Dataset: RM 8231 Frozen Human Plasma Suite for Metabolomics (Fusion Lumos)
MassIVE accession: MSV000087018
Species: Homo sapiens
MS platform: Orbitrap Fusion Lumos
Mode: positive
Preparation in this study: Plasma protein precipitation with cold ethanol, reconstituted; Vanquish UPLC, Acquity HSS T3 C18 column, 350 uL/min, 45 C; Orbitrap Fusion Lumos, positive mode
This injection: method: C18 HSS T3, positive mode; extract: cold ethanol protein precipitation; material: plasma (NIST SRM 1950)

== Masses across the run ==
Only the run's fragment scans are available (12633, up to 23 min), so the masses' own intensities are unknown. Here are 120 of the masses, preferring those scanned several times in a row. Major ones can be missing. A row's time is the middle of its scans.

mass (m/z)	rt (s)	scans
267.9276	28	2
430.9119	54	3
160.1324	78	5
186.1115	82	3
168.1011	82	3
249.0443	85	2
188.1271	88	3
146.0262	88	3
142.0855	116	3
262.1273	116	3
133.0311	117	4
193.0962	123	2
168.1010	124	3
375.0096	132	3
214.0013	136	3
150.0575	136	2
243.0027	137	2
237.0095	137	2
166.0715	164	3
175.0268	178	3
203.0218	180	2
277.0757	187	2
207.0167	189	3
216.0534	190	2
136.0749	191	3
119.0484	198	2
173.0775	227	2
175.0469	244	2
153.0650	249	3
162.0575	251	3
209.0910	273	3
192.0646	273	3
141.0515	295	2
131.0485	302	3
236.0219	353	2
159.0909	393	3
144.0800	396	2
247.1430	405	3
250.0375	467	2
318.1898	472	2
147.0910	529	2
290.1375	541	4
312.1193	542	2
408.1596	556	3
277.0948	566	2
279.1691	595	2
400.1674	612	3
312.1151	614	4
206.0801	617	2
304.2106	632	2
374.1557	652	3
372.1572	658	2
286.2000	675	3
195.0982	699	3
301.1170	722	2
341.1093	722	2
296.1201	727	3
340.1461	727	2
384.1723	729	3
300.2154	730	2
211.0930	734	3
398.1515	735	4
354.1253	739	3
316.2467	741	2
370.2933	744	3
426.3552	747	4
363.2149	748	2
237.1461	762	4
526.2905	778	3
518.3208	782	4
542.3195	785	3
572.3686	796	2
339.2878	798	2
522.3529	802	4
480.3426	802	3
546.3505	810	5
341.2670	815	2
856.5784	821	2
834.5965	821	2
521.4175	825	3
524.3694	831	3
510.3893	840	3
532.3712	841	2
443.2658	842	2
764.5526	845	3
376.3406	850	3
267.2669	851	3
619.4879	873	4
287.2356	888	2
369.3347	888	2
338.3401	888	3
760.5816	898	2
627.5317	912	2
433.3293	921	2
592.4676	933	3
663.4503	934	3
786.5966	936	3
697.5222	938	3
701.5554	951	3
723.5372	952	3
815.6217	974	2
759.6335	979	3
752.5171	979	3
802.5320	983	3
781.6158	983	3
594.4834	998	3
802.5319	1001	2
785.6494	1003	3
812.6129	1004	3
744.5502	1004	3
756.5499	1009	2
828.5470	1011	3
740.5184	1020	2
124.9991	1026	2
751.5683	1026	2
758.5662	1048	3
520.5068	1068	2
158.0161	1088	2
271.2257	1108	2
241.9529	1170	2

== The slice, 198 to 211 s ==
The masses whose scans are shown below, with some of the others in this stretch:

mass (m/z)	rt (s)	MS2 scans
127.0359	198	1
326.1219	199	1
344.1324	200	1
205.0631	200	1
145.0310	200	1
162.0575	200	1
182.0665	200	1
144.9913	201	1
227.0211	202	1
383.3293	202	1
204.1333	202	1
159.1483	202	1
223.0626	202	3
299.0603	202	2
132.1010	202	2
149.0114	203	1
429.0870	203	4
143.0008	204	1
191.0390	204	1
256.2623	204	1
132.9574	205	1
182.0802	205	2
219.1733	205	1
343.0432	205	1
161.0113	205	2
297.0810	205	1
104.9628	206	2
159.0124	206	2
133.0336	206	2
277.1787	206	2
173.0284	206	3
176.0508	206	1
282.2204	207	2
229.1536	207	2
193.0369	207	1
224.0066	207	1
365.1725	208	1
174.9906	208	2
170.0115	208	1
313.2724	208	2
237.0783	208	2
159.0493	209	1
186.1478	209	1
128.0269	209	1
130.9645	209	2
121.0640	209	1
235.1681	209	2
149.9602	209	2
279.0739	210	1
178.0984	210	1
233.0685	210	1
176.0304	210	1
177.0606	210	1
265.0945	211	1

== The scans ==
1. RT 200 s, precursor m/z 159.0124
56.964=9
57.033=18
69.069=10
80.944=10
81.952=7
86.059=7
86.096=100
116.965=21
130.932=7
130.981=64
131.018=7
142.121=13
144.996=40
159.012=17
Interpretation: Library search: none. No formula scored well. Precursor loses C2H4 to 130.981, C3H6 to 116.965. Small ions: 57.033 C3H5O+.

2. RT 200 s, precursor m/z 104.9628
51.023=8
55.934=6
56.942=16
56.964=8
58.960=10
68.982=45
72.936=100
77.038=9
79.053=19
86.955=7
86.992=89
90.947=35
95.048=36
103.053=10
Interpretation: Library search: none. No formula scored well. Precursor loses CH4O to 72.936.

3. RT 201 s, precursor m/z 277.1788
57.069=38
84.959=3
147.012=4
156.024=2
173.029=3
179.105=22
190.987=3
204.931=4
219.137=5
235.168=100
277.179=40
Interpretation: Tentatively (2,6-ditert-butyl-4-formylphenyl) acetate, CC(=O)Oc1c(C(C)(C)C)cc(C=O)cc1C(C)(C)C or a related isomer (C17H24O3, [M+H]+).
Candidates for C17H24O3 [M+H]+, with the chance of each:
  (2,6-ditert-butyl-4-formylphenyl) acetate, CC(=O)Oc1c(C(C)(C)C)cc(C=O)cc1C(C)(C)C, p=0.29
  (2,4-ditert-butyl-6-formylphenyl) acetate, CC(=O)Oc1c(C=O)cc(C(C)(C)C)cc1C(C)(C)C, p=0.05
  (3,6-ditert-butyl-2-formylphenyl) acetate, CC(=O)Oc1c(C(C)(C)C)ccc(C(C)(C)C)c1C=O, p=0.03
  CC(=O)OC=C1C=C(C(C)(C)C)C(=O)C(C(C)(C)C)=C1, p=0.03
  other, p=0.60
Annotated peaks:
  57.069 C4H9+
  179.105 C11H15O2+ (loss of C6H10O)
  219.137 C14H19O2+ (loss of C3H6O)
  235.168 C15H23O2+ (loss of C2H2O)
  277.179 precursor

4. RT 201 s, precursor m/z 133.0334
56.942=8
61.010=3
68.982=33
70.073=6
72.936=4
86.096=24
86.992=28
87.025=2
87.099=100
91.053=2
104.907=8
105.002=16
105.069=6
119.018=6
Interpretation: Likely magnesium adduct ion: MgC3H9O4+. A better scan would help confirm this.

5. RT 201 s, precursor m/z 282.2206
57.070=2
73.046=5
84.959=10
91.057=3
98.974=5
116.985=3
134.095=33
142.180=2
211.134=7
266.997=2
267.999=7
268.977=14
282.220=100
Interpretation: Composition C20H28N+; not identified further.

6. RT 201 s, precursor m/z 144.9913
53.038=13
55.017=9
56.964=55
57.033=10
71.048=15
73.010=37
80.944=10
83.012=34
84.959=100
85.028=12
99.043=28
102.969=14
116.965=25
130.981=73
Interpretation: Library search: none. No formula scored well. Small ions: 83.012 C4H3O2+.

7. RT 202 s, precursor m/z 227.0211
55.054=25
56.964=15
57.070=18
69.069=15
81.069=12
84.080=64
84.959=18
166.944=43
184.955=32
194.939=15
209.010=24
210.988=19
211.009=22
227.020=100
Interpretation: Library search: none. No formula scored well. Precursor loses H2O to 209.010. Small ions: 69.069 C5H9+, 57.070 C4H9+, 55.054 C4H7+.

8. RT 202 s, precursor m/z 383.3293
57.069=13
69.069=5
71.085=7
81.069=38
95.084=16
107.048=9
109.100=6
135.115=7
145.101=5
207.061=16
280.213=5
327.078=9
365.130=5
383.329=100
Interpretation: Tentatively 3,5-cholestadien-7-one, CC(C)CCCC(C)C1CCC2C3C(=O)C=C4C=CCCC4(C)C3CCC12C or a related isomer (C27H42O, [M+H]+).
Candidates for C27H42O [M+H]+, with the chance of each:
  3,5-cholestadien-7-one, CC(C)CCCC(C)C1CCC2C3C(=O)C=C4C=CCCC4(C)C3CCC12C, p=0.41
  CC(C)CCCC(C)C1CCC2C3=CC=C4CC(=O)CCC4(C)C3CCC21C, p=0.20
  CC(C)CCCC(C)C1CCC2C3=CC(=O)C4CC=CCC4(C)C3CCC21C, p=0.06
  other, p=0.33
Annotated peaks:
  57.069 C4H9+
  69.069 C5H9+
  71.085 C5H11+
  81.069 C6H9+
  95.084 C7H11+
  107.048 C7H7O+
  109.100 C8H13+
  135.115 C10H15+
  145.101 C11H13+
  383.329 precursor

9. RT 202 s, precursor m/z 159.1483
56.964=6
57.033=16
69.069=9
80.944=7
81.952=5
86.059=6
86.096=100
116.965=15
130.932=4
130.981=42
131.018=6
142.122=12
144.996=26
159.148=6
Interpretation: [M+H]+ of C8H18N2O; best candidate, uncertain: C3:0 Cadaverine, CCC(=O)NCCCCCN.
Candidates for C8H18N2O [M+H]+, with the chance of each:
  C3:0 Cadaverine, CCC(=O)NCCCCCN, p=0.59
  other, p=0.41
Annotated peaks:
  57.033 C3H5O+ (loss of C5H14N2)
  69.069 C5H9+ (loss of C3H10N2O)
  86.059 C4H8NO+ (loss of C4H11N)
  86.096 C5H12N+ (loss of C3H7NO)
  142.122 C8H16NO+ (loss of NH3)
  159.148 precursor

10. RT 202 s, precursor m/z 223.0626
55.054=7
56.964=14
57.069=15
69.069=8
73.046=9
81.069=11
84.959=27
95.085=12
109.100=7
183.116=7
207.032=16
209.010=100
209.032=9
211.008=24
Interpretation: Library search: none. No formula scored well. Small ions: 95.085 C7H11+, 81.069 C6H9+, 69.069 C5H9+, 57.069 C4H9+, 55.054 C4H7+.

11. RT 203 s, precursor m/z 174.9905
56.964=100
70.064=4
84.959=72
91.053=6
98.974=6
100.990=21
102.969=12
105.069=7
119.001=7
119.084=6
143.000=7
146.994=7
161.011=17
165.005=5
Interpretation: Likely calcium adduct ion: CaC4H7O5+. A better scan would help confirm this.

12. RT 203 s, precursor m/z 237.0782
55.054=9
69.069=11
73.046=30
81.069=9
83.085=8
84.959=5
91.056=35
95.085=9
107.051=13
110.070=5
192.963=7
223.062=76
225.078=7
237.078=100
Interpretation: Likely siloxane background ion.

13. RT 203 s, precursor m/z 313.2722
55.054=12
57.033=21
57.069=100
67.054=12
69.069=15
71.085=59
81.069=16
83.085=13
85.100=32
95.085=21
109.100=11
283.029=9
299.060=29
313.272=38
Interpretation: A weak lead: MG 16:0, C19H38O4, [M+H-H2O]+.
Annotated peaks:
  55.054 C4H7+
  57.033 C3H5O+
  57.069 C4H9+
  67.054 C5H7+
  69.069 C5H9+
  71.085 C5H11+
  81.069 C6H9+
  83.085 C6H11+
  85.100 C6H13+
  95.085 C7H11+
  109.100 C8H13+
  313.272 precursor

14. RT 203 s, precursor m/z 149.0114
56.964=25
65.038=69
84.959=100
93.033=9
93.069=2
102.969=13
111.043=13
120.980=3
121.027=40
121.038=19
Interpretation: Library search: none. No formula scored well. Precursor loses C2H6O to 102.969.

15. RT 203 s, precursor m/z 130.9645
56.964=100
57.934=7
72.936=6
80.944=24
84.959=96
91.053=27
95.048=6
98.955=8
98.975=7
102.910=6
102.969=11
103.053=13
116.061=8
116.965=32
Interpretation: Likely calcium adduct ion: CaC2H3O4+. A better scan would help confirm this.

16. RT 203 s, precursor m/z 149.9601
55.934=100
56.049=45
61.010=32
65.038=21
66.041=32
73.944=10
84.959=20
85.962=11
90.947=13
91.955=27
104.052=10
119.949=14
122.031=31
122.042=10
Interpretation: Likely iron adduct ion: FeC2H6O4+. A better scan would help confirm this.

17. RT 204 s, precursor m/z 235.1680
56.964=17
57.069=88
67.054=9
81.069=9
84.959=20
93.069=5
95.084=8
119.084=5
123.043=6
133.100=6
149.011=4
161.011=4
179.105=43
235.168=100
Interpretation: Tentatively 3,5-Ditert-butyl-4-hydroxybenzaldehyde, CC(C)(C)c1cc(C=O)cc(C(C)(C)C)c1O or a related isomer (C15H22O2, [M+H]+).
Candidates for C15H22O2 [M+H]+, with the chance of each:
  3,5-Ditert-butyl-4-hydroxybenzaldehyde, CC(C)(C)c1cc(C=O)cc(C(C)(C)C)c1O, p=0.35
  3,5-Di-tert-butylsalicylaldehyde, CC(C)(C)c1cc(C=O)c(O)c(C(C)(C)C)c1, p=0.12
  other, p=0.53
Annotated peaks:
  57.069 C4H9+ (loss of C11H14O2)
  67.054 C5H7+ (loss of C10H16O2)
  81.069 C6H9+ (loss of C9H14O2)
  93.069 C7H9+ (loss of C8H14O2)
  95.084 C7H11+ (loss of C8H12O2)
  119.084 C9H11+ (loss of C6H12O2)
  123.043 C7H7O2+ (loss of C8H16)
  133.100 C10H13+ (loss of C5H10O2)
  179.105 C11H15O2+ (loss of C4H8)
  235.168 precursor

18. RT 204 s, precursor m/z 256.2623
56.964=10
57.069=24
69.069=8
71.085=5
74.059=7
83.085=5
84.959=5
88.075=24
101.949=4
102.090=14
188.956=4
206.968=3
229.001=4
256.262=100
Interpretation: [M+H]+ of C16H33NO; probably Palmitamide, CCCCCCCCCCCCCCCC(N)=O or a near isomer.
Candidates for C16H33NO [M+H]+, with the chance of each:
  Palmitamide, CCCCCCCCCCCCCCCC(N)=O, p=0.44
  other, p=0.56
Annotated peaks:
  57.069 C4H9+ (loss of C12H25NO)
  69.069 C5H9+ (loss of C11H25NO)
  71.085 C5H11+ (loss of C11H23NO)
  74.059 C3H8NO+ (loss of C13H26)
  83.085 C6H11+ (loss of C10H23NO)
  88.075 C4H10NO+ (loss of C12H24)
  102.090 C5H12NO+ (loss of C11H22)
  256.262 precursor

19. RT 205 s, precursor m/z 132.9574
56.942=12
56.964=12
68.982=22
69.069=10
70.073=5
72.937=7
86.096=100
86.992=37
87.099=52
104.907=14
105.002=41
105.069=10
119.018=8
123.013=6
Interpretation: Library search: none. No formula scored well.

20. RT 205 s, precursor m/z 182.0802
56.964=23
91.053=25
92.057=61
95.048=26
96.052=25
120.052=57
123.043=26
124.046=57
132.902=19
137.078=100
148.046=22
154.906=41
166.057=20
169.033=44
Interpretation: Tentative composition C9H12NO3+. Some main peaks are unassigned, so the spectrum may be mixed.

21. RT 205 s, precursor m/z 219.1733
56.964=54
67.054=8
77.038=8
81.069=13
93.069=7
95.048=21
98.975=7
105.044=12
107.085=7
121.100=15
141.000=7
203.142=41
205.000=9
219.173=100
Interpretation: Composition C15H23O+; not identified further.
Candidates for C15H24O2 [M+H-H2O]+, with the chance of each:
  3,5-Di-tert-butyl-4-hydroxybenzyl alcohol, CC(C)(C)c1cc(CO)cc(C(C)(C)C)c1O, p=0.28
  other, p=0.72
Annotated peaks:
  67.054 C5H7+ (loss of C10H16O)
  77.038 C6H5+ (loss of C9H18O)
  81.069 C6H9+ (loss of C9H14O)
  93.069 C7H9+ (loss of C8H14O)
  95.048 C6H7O+ (loss of C9H16)
  107.085 C8H11+ (loss of C7H12O)
  121.100 C9H13+ (loss of C6H10O)
  203.142 C14H19O+ (loss of CH4)
  219.173 precursor

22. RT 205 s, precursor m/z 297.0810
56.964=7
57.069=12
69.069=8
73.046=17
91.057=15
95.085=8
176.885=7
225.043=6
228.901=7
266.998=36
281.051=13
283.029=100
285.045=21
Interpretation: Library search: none. No formula scored well. Small ions: 95.085 C7H11+, 69.069 C5H9+, 57.069 C4H9+.

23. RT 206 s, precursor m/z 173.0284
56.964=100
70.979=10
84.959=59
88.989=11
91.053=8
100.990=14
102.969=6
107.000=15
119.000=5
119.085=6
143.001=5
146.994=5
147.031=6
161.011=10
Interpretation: Likely inorganic or metal-containing ion. A better scan would help confirm this.

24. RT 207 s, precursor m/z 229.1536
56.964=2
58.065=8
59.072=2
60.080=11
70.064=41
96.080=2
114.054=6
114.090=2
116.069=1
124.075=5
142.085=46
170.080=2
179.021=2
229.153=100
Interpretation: [M]+ of C11H21N2O3; best candidate, uncertain: Tmap, CC(C(=O)N1CCCC1C(=O)[O-])[N+](C)(C)C. Likely class: Carboxylic acids and derivatives.
Candidates for C11H20N2O3 [M]+, with the chance of each:
  Tmap, CC(C(=O)N1CCCC1C(=O)[O-])[N+](C)(C)C, p=0.70
  other, p=0.30
Annotated peaks:
  58.065 C3H8N+ (loss of C8H13NO3)
  60.080 C3H10N+ (loss of C8H11NO3)
  70.064 C4H8N+ (loss of C7H13NO3)
  114.054 C5H8NO2+ (loss of C6H13NO)
  114.090 C6H12NO+ (loss of C5H9NO2)
  124.075 C7H10NO+ (loss of C4H11NO2)
  142.085 C7H12NO2+ (loss of C4H9NO)
  170.080 C8H12NO3+ (loss of C3H9N)
  229.153 precursor

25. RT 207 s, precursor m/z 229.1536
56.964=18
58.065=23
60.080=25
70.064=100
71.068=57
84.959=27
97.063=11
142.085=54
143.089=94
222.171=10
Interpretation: [M]+ of C11H21N2O3, probably Tmap, CC(C(=O)N1CCCC1C(=O)[O-])[N+](C)(C)C. Some main peaks are unassigned, so the spectrum may be mixed.

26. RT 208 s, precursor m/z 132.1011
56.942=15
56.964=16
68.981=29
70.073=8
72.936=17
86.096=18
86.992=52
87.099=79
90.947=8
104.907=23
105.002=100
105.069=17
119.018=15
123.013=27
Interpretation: Composition C6H14NO2+; not identified further. A better scan would help confirm this. Some main peaks are unassigned, so the spectrum may be mixed.

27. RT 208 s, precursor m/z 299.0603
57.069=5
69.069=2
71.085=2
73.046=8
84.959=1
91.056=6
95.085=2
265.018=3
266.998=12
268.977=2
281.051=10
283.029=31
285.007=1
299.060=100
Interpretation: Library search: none. No formula scored well. Small ions: 71.085 C5H11+, 69.069 C5H9+, 57.069 C4H9+.

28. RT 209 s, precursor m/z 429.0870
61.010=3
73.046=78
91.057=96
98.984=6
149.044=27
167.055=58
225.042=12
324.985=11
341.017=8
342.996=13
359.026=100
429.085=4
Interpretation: Likely siloxane background ion.

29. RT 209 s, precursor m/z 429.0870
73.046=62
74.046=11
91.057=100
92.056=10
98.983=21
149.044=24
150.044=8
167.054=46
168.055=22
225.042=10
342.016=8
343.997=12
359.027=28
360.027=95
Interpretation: Likely siloxane background ion. A better scan would help confirm this.

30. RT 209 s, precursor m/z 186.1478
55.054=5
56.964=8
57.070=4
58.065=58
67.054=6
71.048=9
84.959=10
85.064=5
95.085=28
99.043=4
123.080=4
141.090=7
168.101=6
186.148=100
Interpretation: Likely formula C10H19NO2 ([M+H]+, ion C10H20NO2+).
Annotated peaks:
  55.054 C4H7+ (loss of C6H13NO2)
  57.070 C4H9+ (loss of C6H11NO2)
  58.065 C3H8N+ (loss of C7H12O2)
  67.054 C5H7+ (loss of C5H13NO2)
  71.048 C4H7O+ (loss of C6H13NO)
  85.064 C5H9O+ (loss of C5H11NO)
  95.085 C7H11+ (loss of C3H9NO2)
  99.043 C5H7O2+ (loss of C5H13N)
  123.080 C8H11O+
  141.090 C8H13O2+ (loss of C2H7N)
  186.148 precursor

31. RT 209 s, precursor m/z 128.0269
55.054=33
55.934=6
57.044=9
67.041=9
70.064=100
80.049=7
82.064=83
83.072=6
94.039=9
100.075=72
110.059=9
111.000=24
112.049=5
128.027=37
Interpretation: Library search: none. No formula scored well. Precursor loses NH3 to 111.000. Small ions: 94.039 C4H4N3+, 80.049 C5H6N+, 55.054 C4H7+.

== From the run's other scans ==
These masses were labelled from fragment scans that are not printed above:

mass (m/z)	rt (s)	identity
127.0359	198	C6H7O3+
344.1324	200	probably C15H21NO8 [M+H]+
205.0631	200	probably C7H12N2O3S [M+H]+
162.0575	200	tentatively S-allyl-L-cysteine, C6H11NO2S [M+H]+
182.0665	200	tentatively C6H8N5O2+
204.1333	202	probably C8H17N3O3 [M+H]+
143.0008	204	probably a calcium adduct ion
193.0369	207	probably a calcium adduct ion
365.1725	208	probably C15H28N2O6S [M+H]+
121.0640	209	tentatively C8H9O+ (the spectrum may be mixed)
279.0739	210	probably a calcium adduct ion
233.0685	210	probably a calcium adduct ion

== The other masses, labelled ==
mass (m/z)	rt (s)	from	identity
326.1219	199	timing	probably [M+H-H2O]+ of the molecule that gives 344.1324 (C15H21NO8)
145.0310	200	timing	probably [M+H-NH3]+ of the molecule that gives 162.0575 (tentatively S-allyl-L-cysteine)
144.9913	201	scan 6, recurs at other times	unknown (perhaps background, or a peak's tail)
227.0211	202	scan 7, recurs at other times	unknown (perhaps background, or a peak's tail)
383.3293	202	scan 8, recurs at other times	tentatively 3,5-cholestadien-7-one or an isomer, C27H42O [M+H]+ (perhaps background, or a peak's tail)
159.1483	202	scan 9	tentatively C3:0 Cadaverine, C8H18N2O [M+H]+
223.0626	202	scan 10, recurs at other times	unknown (perhaps background, or a peak's tail)
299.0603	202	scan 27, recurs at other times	unknown (perhaps background, or a peak's tail)
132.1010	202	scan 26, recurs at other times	probably C6H14NO2+ (the spectrum may be mixed) (perhaps background, or a peak's tail)
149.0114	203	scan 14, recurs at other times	unknown (perhaps background, or a peak's tail)
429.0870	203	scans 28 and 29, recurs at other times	probably a siloxane background ion (perhaps background, or a peak's tail)
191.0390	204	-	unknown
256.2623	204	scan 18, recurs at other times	likely Palmitamide or an isomer, C16H33NO [M+H]+, usually a lab contaminant (perhaps background, or a peak's tail)
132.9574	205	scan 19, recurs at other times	unknown (perhaps background, or a peak's tail)
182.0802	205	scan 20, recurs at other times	tentatively C9H12NO3+ (the spectrum may be mixed) (perhaps background, or a peak's tail)
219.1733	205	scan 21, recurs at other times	C15H23O+ (perhaps background, or a peak's tail)
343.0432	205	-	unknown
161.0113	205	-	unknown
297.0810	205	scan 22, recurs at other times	unknown (perhaps background, or a peak's tail)
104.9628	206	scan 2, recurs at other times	unknown (perhaps background, or a peak's tail)
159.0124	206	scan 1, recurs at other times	unknown (perhaps background, or a peak's tail)
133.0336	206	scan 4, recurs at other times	probably a magnesium adduct ion (perhaps background, or a peak's tail)
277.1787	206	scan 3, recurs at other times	tentatively (2,6-ditert-butyl-4-formylphenyl) acetate or an isomer, C17H24O3 [M+H]+, usually a lab contaminant (perhaps background, or a peak's tail)
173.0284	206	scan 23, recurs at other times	probably an inorganic or metal-containing ion (perhaps background, or a peak's tail)
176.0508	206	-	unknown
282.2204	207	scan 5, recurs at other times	probably C20H28N+ (perhaps background, or a peak's tail)
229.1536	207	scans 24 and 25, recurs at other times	likely Tmap, C11H21N2O3 [M]+ (the spectrum may be mixed) (perhaps background, or a peak's tail)
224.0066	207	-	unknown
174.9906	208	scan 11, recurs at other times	probably a calcium adduct ion (perhaps background, or a peak's tail)
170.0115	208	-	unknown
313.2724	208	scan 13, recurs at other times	tentatively MG 16:0, C19H38O4 [M+H-H2O]+ (perhaps background, or a peak's tail)
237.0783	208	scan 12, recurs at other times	probably a siloxane background ion (perhaps background, or a peak's tail)
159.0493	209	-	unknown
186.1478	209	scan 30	probably C10H19NO2 [M+H]+
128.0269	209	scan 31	unknown
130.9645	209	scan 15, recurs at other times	probably a calcium adduct ion (perhaps background, or a peak's tail)
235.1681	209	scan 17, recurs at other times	tentatively 3,5-Ditert-butyl-4-hydroxybenzaldehyde or an isomer, C15H22O2 [M+H]+, usually a lab contaminant (perhaps background, or a peak's tail)
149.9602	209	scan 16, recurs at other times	probably an iron adduct ion (perhaps background, or a peak's tail)
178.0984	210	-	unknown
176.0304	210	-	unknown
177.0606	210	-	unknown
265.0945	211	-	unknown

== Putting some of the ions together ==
- At 200 s, 2 masses probably come from one molecule, C15H21NO8: 344.1324 [M+H]+ and 326.1219 [M+H-H2O]+.
- At 200 s, 2 masses probably come from one molecule, tentatively S-allyl-L-cysteine (C6H11NO2S): 162.0575 [M+H]+ and 145.0310 [M+H-NH3]+.